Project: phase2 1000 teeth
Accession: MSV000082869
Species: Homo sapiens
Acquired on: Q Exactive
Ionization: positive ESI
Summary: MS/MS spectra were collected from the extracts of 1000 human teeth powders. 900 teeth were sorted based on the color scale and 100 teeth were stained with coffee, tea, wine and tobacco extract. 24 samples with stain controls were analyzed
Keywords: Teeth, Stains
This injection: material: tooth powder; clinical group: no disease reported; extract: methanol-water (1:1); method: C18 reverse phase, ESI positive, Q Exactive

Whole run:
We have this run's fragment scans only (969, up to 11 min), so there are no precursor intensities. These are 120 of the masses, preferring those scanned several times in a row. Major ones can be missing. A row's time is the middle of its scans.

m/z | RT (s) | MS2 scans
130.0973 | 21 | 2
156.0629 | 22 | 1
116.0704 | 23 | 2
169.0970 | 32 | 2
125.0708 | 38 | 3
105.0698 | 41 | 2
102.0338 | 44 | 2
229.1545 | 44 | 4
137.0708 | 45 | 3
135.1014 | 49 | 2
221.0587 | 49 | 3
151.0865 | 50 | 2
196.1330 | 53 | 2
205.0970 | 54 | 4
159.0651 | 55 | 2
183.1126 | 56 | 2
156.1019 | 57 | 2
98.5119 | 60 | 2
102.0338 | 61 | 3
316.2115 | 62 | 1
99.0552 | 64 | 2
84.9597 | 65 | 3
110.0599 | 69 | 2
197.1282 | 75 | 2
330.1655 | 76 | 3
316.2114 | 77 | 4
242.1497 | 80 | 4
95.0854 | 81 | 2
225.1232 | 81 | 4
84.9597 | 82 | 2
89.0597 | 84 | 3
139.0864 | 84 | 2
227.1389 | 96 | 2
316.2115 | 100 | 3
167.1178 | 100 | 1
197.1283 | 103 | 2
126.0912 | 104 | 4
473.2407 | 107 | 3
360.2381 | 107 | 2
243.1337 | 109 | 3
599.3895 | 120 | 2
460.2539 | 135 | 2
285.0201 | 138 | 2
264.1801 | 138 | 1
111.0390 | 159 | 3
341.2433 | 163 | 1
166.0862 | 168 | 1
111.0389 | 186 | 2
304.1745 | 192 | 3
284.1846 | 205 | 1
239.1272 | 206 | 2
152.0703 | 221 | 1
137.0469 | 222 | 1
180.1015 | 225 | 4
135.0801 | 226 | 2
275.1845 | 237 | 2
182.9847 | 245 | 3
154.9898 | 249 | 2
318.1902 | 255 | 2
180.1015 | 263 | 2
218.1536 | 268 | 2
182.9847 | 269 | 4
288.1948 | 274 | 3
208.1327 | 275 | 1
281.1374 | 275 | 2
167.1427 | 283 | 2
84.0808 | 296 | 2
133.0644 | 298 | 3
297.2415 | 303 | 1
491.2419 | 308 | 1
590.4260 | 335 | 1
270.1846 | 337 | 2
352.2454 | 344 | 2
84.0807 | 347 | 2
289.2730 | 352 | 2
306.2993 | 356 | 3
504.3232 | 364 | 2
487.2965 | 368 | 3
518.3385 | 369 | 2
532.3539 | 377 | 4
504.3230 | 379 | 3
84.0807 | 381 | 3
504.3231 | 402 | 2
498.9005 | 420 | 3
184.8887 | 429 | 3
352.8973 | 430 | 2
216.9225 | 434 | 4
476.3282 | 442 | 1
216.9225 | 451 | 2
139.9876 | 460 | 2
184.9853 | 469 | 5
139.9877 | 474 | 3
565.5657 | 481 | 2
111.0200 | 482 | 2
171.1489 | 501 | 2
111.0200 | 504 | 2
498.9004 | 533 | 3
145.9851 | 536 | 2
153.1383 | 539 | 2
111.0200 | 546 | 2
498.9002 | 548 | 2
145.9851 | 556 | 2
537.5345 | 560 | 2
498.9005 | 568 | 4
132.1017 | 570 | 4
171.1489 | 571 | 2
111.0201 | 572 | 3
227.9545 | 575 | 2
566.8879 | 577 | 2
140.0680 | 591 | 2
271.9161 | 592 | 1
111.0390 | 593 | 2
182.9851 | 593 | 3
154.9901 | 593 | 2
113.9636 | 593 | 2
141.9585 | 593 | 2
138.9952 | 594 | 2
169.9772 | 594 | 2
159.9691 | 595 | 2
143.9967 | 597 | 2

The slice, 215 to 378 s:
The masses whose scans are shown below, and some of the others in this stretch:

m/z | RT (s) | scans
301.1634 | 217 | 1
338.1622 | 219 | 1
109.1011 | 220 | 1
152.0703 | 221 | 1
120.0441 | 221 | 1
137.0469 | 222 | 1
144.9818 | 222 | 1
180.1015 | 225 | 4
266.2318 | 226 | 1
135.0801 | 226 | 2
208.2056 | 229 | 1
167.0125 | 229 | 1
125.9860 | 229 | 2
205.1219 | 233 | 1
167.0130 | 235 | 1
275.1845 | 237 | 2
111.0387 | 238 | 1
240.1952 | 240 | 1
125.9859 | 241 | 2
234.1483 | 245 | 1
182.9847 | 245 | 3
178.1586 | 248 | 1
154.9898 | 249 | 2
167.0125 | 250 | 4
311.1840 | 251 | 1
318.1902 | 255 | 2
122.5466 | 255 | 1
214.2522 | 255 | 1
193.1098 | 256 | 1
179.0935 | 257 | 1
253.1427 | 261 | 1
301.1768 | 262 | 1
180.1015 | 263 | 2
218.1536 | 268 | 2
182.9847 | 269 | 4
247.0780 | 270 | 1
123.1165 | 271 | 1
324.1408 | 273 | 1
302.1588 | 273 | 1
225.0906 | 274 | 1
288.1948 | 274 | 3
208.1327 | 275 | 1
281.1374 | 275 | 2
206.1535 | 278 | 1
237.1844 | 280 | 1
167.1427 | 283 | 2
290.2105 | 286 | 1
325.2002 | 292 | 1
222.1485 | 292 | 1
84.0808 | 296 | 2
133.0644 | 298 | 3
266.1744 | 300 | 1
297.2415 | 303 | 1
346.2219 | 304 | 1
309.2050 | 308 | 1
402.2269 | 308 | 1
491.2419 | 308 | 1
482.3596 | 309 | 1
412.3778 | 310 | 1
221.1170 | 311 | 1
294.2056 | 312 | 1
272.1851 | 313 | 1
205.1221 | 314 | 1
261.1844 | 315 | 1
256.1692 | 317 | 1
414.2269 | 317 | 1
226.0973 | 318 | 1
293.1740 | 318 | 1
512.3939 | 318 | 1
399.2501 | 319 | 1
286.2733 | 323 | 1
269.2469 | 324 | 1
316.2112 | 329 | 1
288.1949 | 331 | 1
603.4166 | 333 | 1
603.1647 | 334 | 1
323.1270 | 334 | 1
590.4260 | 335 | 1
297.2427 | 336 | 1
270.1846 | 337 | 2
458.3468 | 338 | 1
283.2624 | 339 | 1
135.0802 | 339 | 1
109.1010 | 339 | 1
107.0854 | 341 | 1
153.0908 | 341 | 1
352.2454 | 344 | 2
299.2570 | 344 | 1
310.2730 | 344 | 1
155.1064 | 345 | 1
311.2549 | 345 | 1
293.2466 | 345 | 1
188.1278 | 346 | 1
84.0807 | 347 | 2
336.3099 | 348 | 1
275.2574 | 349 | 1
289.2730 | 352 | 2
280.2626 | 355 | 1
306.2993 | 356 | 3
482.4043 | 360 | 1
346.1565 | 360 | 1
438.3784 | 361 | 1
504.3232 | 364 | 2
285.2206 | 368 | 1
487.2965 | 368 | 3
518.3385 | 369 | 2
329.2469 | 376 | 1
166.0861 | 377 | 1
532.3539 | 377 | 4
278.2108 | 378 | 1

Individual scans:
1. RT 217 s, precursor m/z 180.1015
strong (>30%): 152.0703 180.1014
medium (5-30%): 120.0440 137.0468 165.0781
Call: [M+H]+ of C10H13NO2; best candidate, uncertain: ethyl 4-(methylamino)benzoate, CCOC(=O)c1ccc(NC)cc1. Class: Benzene and substituted derivatives.
Peak assignments: m/z 180.1014 C10H14NO2+ precursor | m/z 165.0781 C9H11NO2+• | m/z 152.0703 C8H10NO2+ | m/z 137.0468 C7H7NO2+• | m/z 120.0440 C7H6NO+
Ranked candidates for C10H13NO2 [M+H]+: ethyl 4-(methylamino)benzoate, CCOC(=O)c1ccc(NC)cc1, p=54% | none of these, p=46%

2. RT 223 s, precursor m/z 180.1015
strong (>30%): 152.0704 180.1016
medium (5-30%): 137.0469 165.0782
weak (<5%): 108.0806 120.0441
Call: [M+H]+ of C10H13NO2; best candidate, uncertain: ethyl 4-(methylamino)benzoate, CCOC(=O)c1ccc(NC)cc1. Class: Benzene and substituted derivatives.
Peak assignments: m/z 180.1016 C10H14NO2+ precursor | m/z 165.0782 C9H11NO2+• | m/z 152.0704 C8H10NO2+ | m/z 137.0469 C7H7NO2+• | m/z 120.0441 C7H6NO+
Ranked candidates for C10H13NO2 [M+H]+: ethyl 4-(methylamino)benzoate, CCOC(=O)c1ccc(NC)cc1, p=54% | none of these, p=46%

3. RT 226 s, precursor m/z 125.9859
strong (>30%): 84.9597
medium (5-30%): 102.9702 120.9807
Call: Reads as calcium adduct ion (CaC3H4NO2+).

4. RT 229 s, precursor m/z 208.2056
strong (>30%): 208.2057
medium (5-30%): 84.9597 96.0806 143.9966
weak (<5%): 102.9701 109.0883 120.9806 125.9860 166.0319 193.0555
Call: Small ions: 96.0806 C6H10N+.

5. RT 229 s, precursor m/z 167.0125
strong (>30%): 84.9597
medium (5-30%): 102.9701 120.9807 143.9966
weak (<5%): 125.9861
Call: Reads as inorganic or metal-containing ion.

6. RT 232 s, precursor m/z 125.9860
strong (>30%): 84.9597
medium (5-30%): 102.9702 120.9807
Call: Reads as calcium adduct ion (CaC3H4NO2+).

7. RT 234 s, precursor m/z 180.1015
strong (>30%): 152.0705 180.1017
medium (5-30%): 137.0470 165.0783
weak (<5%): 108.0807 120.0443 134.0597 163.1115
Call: [M+H]+ of C10H13NO2; best candidate, uncertain: ethyl 4-(methylamino)benzoate, CCOC(=O)c1ccc(NC)cc1.
Peak assignments: m/z 180.1017 C10H14NO2+ precursor | m/z 165.0783 C9H11NO2+• | m/z 152.0705 C8H10NO2+ | m/z 137.0470 C7H7NO2+• | m/z 134.0597 C8H8NO+ | m/z 120.0443 C7H6NO+ | m/z 108.0807 C7H10N+
Ranked candidates for C10H13NO2 [M+H]+: ethyl 4-(methylamino)benzoate, CCOC(=O)c1ccc(NC)cc1, p=54% | none of these, p=46%

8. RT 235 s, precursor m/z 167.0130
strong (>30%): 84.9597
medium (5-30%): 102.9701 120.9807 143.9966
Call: Reads as inorganic or metal-containing ion.

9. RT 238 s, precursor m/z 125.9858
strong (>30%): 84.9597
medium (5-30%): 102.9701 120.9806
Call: Reads as calcium adduct ion (CaC3H4NO2+).

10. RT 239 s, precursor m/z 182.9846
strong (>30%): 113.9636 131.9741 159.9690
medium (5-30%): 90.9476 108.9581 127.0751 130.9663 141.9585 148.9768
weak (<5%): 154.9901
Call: Reads as inorganic or metal-containing ion.

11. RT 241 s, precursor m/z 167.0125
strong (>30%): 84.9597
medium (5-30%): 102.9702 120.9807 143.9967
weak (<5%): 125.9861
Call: Reads as inorganic or metal-containing ion.

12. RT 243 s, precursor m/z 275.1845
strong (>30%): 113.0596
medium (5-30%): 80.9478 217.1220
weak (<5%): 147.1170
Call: Ion formula probably C14H27O5+.
Peak assignments: m/z 113.0596 C6H9O2+
Ranked candidates for C14H26O5 [M+H]+: 2-(2-butoxy-2-ethoxyethoxy)ethyl 2-methylprop-2-enoate, C=C(C)C(=O)OCCOCC(OCC)OCCCC, p=12% | 2-[1-(2-butoxyethoxy)ethoxy]ethyl 2-methylprop-2-enoate, C=C(C)C(=O)OCCOC(C)OCCOCCCC, p=4% | none of these, p=84%

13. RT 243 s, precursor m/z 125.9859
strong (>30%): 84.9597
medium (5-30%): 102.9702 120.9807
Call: Reads as calcium adduct ion (CaC3H4NO2+).

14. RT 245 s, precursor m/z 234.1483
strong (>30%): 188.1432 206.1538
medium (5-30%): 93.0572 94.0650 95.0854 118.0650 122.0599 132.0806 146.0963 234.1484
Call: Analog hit: fusaric acid | CCCCc1ccc(C(=O)O)nc1 | [M+H]+ | delta +54.0470 | +C4H6. Formula C14H19NO2, [M+H]+. The formula is firmer than the structure.
Peak assignments: m/z 234.1484 C14H20NO2+ precursor | m/z 206.1538 C13H20NO+ | m/z 188.1432 C13H18N+ | m/z 146.0963 C10H12N+ | m/z 132.0806 C9H10N+ | m/z 118.0650 C8H8N+ | m/z 94.0650 C6H8N+

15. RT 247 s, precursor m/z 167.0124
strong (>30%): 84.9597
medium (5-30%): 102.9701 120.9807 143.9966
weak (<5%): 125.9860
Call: Reads as inorganic or metal-containing ion.

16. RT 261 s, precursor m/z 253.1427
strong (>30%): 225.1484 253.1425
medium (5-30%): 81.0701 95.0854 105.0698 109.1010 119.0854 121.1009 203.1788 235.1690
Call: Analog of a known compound (CC1=C2C3OC(=O)C(C)(O)C3CCC2(C)CCC1=O); mass difference -12.0000, -C. Formula C14H20O4, [M+H]+. The scaffold is a hypothesis.
Peak assignments: m/z 253.1425 C14H21O4+ precursor | m/z 225.1484 C13H21O3+ | m/z 121.1009 C9H13+ | m/z 119.0854 C9H11+ | m/z 109.1010 C8H13+ | m/z 105.0698 C8H9+ | m/z 95.0854 C7H11+ | m/z 81.0701 C6H9+

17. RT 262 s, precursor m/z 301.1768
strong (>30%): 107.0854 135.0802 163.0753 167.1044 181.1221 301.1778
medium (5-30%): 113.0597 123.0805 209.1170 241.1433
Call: Small ions: 123.0805 C8H11O+, 107.0854 C8H11+.

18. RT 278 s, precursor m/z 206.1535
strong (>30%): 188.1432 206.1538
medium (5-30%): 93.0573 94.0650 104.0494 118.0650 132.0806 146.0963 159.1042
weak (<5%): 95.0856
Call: Ion C13H20NO+, likely [M+H]+ of C13H19NO; structure open.
Peak assignments: m/z 206.1538 C13H20NO+ precursor | m/z 188.1432 C13H18N+ | m/z 146.0963 C10H12N+ | m/z 132.0806 C9H10N+ | m/z 118.0650 C8H8N+ | m/z 104.0494 C7H6N+ | m/z 95.0856 C7H11+ | m/z 94.0650 C6H8N+ | m/z 93.0573 C6H7N+•

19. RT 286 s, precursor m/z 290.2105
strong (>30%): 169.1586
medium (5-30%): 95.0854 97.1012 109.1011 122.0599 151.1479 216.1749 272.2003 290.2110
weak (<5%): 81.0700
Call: Ion C18H28NO2+, likely [M+H]+ of C18H27NO2; structure open.
Peak assignments: m/z 290.2110 C18H28NO2+ precursor | m/z 272.2003 C18H26NO+ | m/z 216.1749 C15H22N+ | m/z 169.1586 C11H21O+ | m/z 151.1479 C11H19+ | m/z 122.0599 C7H8NO+ | m/z 109.1011 C8H13+ | m/z 97.1012 C7H13+ | m/z 95.0854 C7H11+

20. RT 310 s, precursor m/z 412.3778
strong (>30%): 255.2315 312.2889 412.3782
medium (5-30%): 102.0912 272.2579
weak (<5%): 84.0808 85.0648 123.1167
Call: Ion C25H50NO3+, likely [M+H]+ of C25H49NO3; structure open. Class: Fatty Acyls.
Peak assignments: m/z 412.3782 C25H50NO3+ precursor | m/z 312.2889 C19H38NO2+ | m/z 272.2579 C16H34NO2+ | m/z 255.2315 C16H31O2+ | m/z 123.1167 C9H15+ | m/z 102.0912 C5H12NO+ | m/z 85.0648 C5H9O+
Ranked candidates for C25H49NO3 [M+H]+: CCCCCCCCCCCCCC(=O)OCCN1C(C)(C)CC(O)CC1(C)C (in silico), p=18% | none of these, p=82%

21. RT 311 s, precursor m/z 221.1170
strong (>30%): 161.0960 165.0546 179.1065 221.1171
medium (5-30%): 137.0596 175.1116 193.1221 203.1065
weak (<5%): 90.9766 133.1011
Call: The ion is C13H17O3+.
Peak assignments: m/z 221.1171 C13H17O3+ precursor | m/z 203.1065 C13H15O2+ | m/z 193.1221 C12H17O2+ | m/z 179.1065 C11H15O2+ | m/z 175.1116 C12H15O+ | m/z 165.0546 C9H9O3+ | m/z 161.0960 C11H13O+ | m/z 137.0596 C8H9O2+

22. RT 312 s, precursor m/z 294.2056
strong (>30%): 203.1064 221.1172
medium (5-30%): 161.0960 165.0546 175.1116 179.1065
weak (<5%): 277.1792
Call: The ion is C17H28NO3+.
Peak assignments: m/z 221.1172 C13H17O3+ | m/z 179.1065 C11H15O2+ | m/z 175.1116 C12H15O+ | m/z 165.0546 C9H9O3+ | m/z 161.0960 C11H13O+

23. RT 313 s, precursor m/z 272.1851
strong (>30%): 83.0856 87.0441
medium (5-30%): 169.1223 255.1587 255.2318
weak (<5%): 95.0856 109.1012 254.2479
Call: The ion is C14H26NO4+.
Peak assignments: m/z 255.1587 C14H23O4+ | m/z 169.1223 C10H17O2+ | m/z 87.0441 C4H7O2+ | m/z 83.0856 C6H11+

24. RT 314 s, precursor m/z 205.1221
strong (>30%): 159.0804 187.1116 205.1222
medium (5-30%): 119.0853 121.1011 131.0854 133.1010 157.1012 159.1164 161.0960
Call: The ion is C13H17O2+.
Peak assignments: m/z 205.1222 C13H17O2+ precursor | m/z 187.1116 C13H15O+ | m/z 161.0960 C11H13O+ | m/z 159.1164 C12H15+ | m/z 159.0804 C11H11O+ | m/z 157.1012 C12H13+ | m/z 133.1010 C10H13+ | m/z 131.0854 C10H11+ | m/z 121.1011 C9H13+ | m/z 119.0853 C9H11+

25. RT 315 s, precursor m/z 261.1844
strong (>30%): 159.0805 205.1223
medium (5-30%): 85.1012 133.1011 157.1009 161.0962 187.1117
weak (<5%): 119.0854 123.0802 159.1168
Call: Ion C17H25O2+, likely [M+H]+ of C17H24O2; structure open.
Peak assignments: m/z 205.1223 C13H17O2+ | m/z 187.1117 C13H15O+ | m/z 161.0962 C11H13O+ | m/z 159.0805 C11H11O+ | m/z 157.1009 C12H13+ | m/z 133.1011 C10H13+ | m/z 123.0802 C8H11O+ | m/z 85.1012 C6H13+

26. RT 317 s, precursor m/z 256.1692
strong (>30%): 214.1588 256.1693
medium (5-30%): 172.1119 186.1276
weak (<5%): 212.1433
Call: The ion is C17H22NO+.
Peak assignments: m/z 256.1693 C17H22NO+ precursor | m/z 214.1588 C15H20N+ | m/z 186.1276 C13H16N+ | m/z 172.1119 C12H14N+

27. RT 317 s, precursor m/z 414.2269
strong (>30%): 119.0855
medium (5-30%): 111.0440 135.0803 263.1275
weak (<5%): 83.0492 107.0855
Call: The ion is C24H32NO5+.
Peak assignments: m/z 263.1275 C15H19O4+ | m/z 135.0803 C9H11O+ | m/z 119.0855 C9H11+ | m/z 111.0440 C6H7O2+ | m/z 107.0855 C8H11+ | m/z 83.0492 C5H7O+

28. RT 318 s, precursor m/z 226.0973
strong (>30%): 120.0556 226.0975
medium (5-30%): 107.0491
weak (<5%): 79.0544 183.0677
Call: Neutral formula C13H11N3O ([M+H]+); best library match Drometrizole, SMILES Cc1ccc(O)c(-n2nc3ccccc3n2)c1.
Peak assignments: m/z 226.0975 C13H12N3O+ precursor | m/z 183.0677 C12H9NO+• | m/z 120.0556 C6H6N3+ from *n1nc2ccccc2n1 | m/z 107.0491 C7H7O+ from *c1cc(C)ccc1O | m/z 79.0544 C6H7+

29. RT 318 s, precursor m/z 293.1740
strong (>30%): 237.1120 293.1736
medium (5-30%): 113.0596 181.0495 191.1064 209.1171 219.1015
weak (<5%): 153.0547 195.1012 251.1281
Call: Ion C17H25O4+, likely [M+H]+ of C17H24O4; structure open.
Peak assignments: m/z 293.1736 C17H25O4+ precursor | m/z 251.1281 C14H19O4+ | m/z 237.1120 C13H17O4+ | m/z 219.1015 C13H15O3+ | m/z 209.1171 C12H17O3+ | m/z 195.1012 C11H15O3+ | m/z 191.1064 C12H15O2+ | m/z 181.0495 C9H9O4+ | m/z 153.0547 C8H9O3+ | m/z 113.0596 C6H9O2+

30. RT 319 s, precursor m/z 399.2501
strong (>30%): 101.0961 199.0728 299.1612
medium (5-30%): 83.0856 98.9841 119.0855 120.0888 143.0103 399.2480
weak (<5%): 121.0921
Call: [M+H]+ of C18H39O7P. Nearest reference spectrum Tri(butoxyethyl)phosphate, CCCCOCCOP(=O)(OCCOCCCC)OCCOCCCC; the fit is partial, so an isomer is as likely. Compound class: Organic acids and derivatives > Organic phosphoric acids and derivatives.
Peak assignments: m/z 399.2480 C18H40O7P+ precursor | m/z 299.1612 C12H28O6P+ | m/z 199.0728 C6H16O5P+ | m/z 143.0103 C2H8O5P+ | m/z 101.0961 C6H13O+ | m/z 98.9841 H4O4P+ | m/z 83.0856 C6H11+

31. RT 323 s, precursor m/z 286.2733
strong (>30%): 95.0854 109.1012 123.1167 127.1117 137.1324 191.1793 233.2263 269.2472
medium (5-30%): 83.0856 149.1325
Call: Ion C17H36NO2+, likely [M+NH4]+ of C17H32O2; structure open.
Peak assignments: m/z 269.2472 C17H33O2+ | m/z 233.2263 C17H29+ | m/z 191.1793 C14H23+ | m/z 149.1325 C11H17+ | m/z 137.1324 C10H17+ | m/z 127.1117 C8H15O+ | m/z 123.1167 C9H15+ | m/z 109.1012 C8H13+ | m/z 95.0854 C7H11+ | m/z 83.0856 C6H11+

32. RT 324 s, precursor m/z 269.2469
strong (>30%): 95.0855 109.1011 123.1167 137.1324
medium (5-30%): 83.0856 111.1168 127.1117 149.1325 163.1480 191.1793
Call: Elutes with scan 31, and together they fit one molecule, C17H32O2, as [M+NH4]+ there and [M+H]+ here. So this ion is probably C17H33O2+.
Peak assignments: m/z 191.1793 C14H23+ | m/z 137.1324 C10H17+ | m/z 127.1117 C8H15O+ | m/z 123.1167 C9H15+ | m/z 111.1168 C8H15+ | m/z 109.1011 C8H13+ | m/z 95.0855 C7H11+ | m/z 83.0856 C6H11+

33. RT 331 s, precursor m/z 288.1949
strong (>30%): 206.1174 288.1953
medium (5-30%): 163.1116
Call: The ion is C18H26NO2+.
Peak assignments: m/z 288.1953 C18H26NO2+ precursor | m/z 206.1174 C12H16NO2+ | m/z 163.1116 C11H15O+

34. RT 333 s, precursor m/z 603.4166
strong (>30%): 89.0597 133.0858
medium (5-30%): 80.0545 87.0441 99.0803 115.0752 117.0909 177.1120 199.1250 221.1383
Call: Small ions: 89.0597 C4H9O2+, 87.0441 C4H7O2+.

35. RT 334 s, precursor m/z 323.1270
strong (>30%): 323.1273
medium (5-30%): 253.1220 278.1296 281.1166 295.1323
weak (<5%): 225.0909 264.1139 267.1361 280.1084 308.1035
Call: The ion is C20H19O4+.
Peak assignments: m/z 323.1273 C20H19O4+ precursor | m/z 295.1323 C19H19O3+ | m/z 281.1166 C18H17O3+ | m/z 280.1084 C18H16O3+• | m/z 278.1296 C19H18O2+• | m/z 264.1139 C18H16O2+• | m/z 253.1220 C17H17O2+ | m/z 225.0909 C15H13O2+

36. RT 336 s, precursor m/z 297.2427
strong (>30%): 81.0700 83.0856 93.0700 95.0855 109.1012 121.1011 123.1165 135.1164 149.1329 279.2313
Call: The ion is C18H33O3+.
Peak assignments: m/z 279.2313 C18H31O2+ | m/z 149.1329 C11H17+ | m/z 135.1164 C10H15+ | m/z 123.1165 C9H15+ | m/z 121.1011 C9H13+ | m/z 109.1012 C8H13+ | m/z 95.0855 C7H11+ | m/z 93.0700 C7H9+ | m/z 83.0856 C6H11+ | m/z 81.0700 C6H9+

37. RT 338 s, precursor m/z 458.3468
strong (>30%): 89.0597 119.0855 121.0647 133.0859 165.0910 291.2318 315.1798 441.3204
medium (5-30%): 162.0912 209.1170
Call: The ion is C25H48NO6+. Class: Benzene and substituted derivatives.
Peak assignments: m/z 441.3204 C25H45O6+ | m/z 315.1798 C16H27O6+ | m/z 209.1170 C12H17O3+ | m/z 165.0910 C10H13O2+ | m/z 162.0912 C10H12NO+ | m/z 121.0647 C8H9O+ | m/z 119.0855 C9H11+

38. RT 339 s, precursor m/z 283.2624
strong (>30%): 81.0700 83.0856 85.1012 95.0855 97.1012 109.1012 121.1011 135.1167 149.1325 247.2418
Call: The ion is C18H35O2+.
Peak assignments: m/z 247.2418 C18H31+ | m/z 149.1325 C11H17+ | m/z 135.1167 C10H15+ | m/z 121.1011 C9H13+ | m/z 109.1012 C8H13+ | m/z 97.1012 C7H13+ | m/z 95.0855 C7H11+ | m/z 85.1012 C6H13+ | m/z 83.0856 C6H11+ | m/z 81.0700 C6H9+

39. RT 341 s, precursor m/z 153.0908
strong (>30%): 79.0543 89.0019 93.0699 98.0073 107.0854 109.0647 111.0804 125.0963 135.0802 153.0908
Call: The ion is C9H13O2+.
Peak assignments: m/z 153.0908 C9H13O2+ precursor | m/z 135.0802 C9H11O+ | m/z 125.0963 C8H13O+ | m/z 111.0804 C7H11O+ | m/z 109.0647 C7H9O+ | m/z 107.0854 C8H11+ | m/z 93.0699 C7H9+ | m/z 79.0543 C6H7+

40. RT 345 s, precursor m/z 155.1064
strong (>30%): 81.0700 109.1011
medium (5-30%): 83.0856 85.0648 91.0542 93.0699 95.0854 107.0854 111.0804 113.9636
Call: Ion C9H15O2+, likely [M+H]+ of C9H14O2; structure open.
Peak assignments: m/z 111.0804 C7H11O+ | m/z 109.1011 C8H13+ | m/z 107.0854 C8H11+ | m/z 95.0854 C7H11+ | m/z 93.0699 C7H9+ | m/z 91.0542 C7H7+ | m/z 85.0648 C5H9O+ | m/z 83.0856 C6H11+ | m/z 81.0700 C6H9+

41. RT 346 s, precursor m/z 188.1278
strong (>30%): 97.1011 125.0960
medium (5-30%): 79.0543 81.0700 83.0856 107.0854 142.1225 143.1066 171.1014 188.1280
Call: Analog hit: Azelaic acid | O=C(O)CCCCCCCC(=O)O | [M+H]+ | delta -0.9840 | +HN -O. Formula C9H17NO3, [M+H]+. Likely change: O replaced by NH (such as acid to amide). Treat the relationship as a lead only.
Peak assignments: m/z 188.1280 C9H18NO3+ precursor | m/z 171.1014 C9H15O3+ | m/z 143.1066 C8H15O2+ | m/z 142.1225 C8H16NO+ | m/z 125.0960 C8H13O+ | m/z 107.0854 C8H11+ | m/z 97.1011 C7H13+ | m/z 83.0856 C6H11+ | m/z 81.0700 C6H9+ | m/z 79.0543 C6H7+

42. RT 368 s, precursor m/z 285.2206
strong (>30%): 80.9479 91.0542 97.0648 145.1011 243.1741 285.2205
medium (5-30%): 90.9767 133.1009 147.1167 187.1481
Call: The ion is C20H29O+. Class: Prenol lipids.
Peak assignments: m/z 285.2205 C20H29O+ precursor | m/z 243.1741 C17H23O+ | m/z 187.1481 C14H19+ | m/z 147.1167 C11H15+ | m/z 145.1011 C11H13+ | m/z 133.1009 C10H13+ | m/z 97.0648 C6H9O+ | m/z 91.0542 C7H7+

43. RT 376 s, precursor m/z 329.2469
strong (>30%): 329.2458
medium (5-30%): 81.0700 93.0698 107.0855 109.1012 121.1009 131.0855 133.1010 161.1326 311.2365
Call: The ion is C22H33O2+. Class: Fatty Acyls.
Peak assignments: m/z 329.2458 C22H33O2+ precursor | m/z 311.2365 C22H31O+ | m/z 161.1326 C12H17+ | m/z 133.1010 C10H13+ | m/z 131.0855 C10H11+ | m/z 121.1009 C9H13+ | m/z 109.1012 C8H13+ | m/z 107.0855 C8H11+ | m/z 93.0698 C7H9+ | m/z 81.0700 C6H9+

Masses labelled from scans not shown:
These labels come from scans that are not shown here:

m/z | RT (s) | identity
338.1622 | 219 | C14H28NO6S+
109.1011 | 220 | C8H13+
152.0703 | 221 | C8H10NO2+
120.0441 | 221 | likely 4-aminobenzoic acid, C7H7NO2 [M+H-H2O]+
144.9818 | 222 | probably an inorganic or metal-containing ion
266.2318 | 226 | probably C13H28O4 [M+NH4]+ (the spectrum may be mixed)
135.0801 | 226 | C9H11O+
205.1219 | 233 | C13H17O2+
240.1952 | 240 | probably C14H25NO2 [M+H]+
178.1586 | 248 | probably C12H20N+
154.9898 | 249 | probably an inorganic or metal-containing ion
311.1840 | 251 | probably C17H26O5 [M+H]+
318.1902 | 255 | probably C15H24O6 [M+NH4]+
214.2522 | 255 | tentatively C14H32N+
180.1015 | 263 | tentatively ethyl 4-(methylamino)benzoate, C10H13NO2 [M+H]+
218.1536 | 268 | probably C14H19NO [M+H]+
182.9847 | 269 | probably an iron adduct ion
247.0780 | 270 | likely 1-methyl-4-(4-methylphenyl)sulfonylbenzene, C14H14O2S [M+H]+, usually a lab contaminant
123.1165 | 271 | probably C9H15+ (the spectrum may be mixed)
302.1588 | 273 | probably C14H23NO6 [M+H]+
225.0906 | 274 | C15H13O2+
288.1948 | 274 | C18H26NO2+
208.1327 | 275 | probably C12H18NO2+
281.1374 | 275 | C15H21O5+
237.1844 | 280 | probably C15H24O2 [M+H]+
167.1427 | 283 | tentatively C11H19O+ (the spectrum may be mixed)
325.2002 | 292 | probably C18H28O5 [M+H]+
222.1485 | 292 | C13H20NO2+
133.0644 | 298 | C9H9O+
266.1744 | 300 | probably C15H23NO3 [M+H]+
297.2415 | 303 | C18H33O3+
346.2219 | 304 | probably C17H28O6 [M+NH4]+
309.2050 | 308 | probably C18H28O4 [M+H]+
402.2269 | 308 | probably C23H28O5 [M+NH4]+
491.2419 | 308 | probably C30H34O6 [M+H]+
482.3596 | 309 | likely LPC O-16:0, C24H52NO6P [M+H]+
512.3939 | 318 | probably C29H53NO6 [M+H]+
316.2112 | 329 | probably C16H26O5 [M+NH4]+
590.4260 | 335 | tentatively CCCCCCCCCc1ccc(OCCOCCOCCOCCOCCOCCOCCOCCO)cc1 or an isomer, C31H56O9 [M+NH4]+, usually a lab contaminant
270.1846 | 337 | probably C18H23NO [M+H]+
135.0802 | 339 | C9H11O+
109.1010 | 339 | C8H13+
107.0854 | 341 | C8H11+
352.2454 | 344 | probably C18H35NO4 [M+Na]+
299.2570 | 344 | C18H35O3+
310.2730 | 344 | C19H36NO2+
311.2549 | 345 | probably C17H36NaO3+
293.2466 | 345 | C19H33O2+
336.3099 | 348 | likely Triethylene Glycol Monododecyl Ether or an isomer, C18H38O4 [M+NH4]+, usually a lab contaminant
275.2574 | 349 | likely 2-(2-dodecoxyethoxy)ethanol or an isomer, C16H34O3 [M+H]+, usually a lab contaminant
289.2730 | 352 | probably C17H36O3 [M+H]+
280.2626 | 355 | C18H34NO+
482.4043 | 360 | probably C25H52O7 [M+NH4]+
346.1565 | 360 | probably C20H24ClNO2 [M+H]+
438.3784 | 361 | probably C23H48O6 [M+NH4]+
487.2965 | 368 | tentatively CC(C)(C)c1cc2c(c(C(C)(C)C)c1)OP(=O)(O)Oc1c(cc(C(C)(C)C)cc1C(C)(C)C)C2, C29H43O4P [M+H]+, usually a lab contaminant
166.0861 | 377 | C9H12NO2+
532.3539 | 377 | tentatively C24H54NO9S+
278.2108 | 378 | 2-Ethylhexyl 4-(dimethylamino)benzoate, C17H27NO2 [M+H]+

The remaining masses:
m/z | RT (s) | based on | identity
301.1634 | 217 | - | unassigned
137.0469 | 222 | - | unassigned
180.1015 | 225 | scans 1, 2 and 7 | tentatively ethyl 4-(methylamino)benzoate, C10H13NO2 [M+H]+
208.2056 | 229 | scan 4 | unassigned
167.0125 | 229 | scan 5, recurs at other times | probably an inorganic or metal-containing ion (perhaps background, or a peak's tail)
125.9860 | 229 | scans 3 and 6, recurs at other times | probably a calcium adduct ion (perhaps background, or a peak's tail)
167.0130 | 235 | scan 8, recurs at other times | probably an inorganic or metal-containing ion (perhaps background, or a peak's tail)
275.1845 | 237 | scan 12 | tentatively C14H27O5+
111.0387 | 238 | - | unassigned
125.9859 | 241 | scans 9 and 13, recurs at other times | probably a calcium adduct ion (perhaps background, or a peak's tail)
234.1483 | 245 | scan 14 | probably C14H19NO2 [M+H]+
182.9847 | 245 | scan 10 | probably an inorganic or metal-containing ion
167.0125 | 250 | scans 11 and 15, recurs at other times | probably an inorganic or metal-containing ion (perhaps background, or a peak's tail)
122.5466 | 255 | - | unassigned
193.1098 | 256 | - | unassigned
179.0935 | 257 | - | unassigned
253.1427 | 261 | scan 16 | probably C14H20O4 [M+H]+
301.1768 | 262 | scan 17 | unassigned
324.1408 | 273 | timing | probably [M+Na]+ of the molecule that gives 302.1588 (C14H23NO6)
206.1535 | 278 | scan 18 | probably C13H19NO [M+H]+
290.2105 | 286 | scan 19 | probably C18H27NO2 [M+H]+
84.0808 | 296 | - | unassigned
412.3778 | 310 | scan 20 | probably C25H49NO3 [M+H]+
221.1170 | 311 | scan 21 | C13H17O3+
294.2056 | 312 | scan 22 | C17H28NO3+
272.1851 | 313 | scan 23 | C14H26NO4+
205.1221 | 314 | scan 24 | C13H17O2+
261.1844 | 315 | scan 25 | probably C17H24O2 [M+H]+
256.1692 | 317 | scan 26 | C17H22NO+
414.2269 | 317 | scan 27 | C24H32NO5+
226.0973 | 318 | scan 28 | putatively Drometrizole, C13H11N3O [M+H]+, usually a lab contaminant
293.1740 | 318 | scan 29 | probably C17H24O4 [M+H]+
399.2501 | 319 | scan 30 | tentatively Tri(butoxyethyl)phosphate or an isomer, C18H39O7P [M+H]+, usually a lab contaminant
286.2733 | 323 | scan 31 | probably C17H32O2 [M+NH4]+
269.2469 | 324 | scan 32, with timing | probably [M+H]+ of the molecule that gives 286.2733 (C17H32O2)
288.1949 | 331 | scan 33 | C18H26NO2+
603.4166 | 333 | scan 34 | unassigned
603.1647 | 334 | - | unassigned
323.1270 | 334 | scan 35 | C20H19O4+
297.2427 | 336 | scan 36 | C18H33O3+
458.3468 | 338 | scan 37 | C25H48NO6+, in a PEG-type series, so probably a contaminant
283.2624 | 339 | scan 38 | C18H35O2+
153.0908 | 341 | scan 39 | C9H13O2+
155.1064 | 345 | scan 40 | probably C9H14O2 [M+H]+
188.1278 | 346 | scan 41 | probably C9H17NO3 [M+H]+
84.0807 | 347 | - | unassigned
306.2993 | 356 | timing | probably [M+NH4]+ of the molecule that gives 289.2730 (C17H36O3)
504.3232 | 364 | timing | probably [M+NH4]+ of the molecule that gives 487.2965 (C29H43O4P), usually a lab contaminant
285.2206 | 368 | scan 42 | C20H29O+
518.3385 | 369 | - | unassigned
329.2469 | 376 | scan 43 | C22H33O2+

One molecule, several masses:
- At 273 s, 2 masses probably come from one molecule, C14H23NO6: 302.1588 [M+H]+ and 324.1408 [M+Na]+.
- At 323 s, 2 masses probably come from one molecule, C17H32O2: 286.2733 [M+NH4]+ and 269.2469 [M+H]+.
- At 352 s, 2 masses probably come from one molecule, C17H36O3: 289.2730 [M+H]+ and 306.2993 [M+NH4]+.
- At 368 s, 2 masses probably come from one molecule, tentatively CC(C)(C)c1cc2c(c(C(C)(C)C)c1)OP(=O)(O)Oc1c(cc(C(C)(C)C)cc1C(C)(C)C)C2 (C29H43O4P), usually a lab contaminant: 487.2965 [M+H]+ and 504.3232 [M+NH4]+.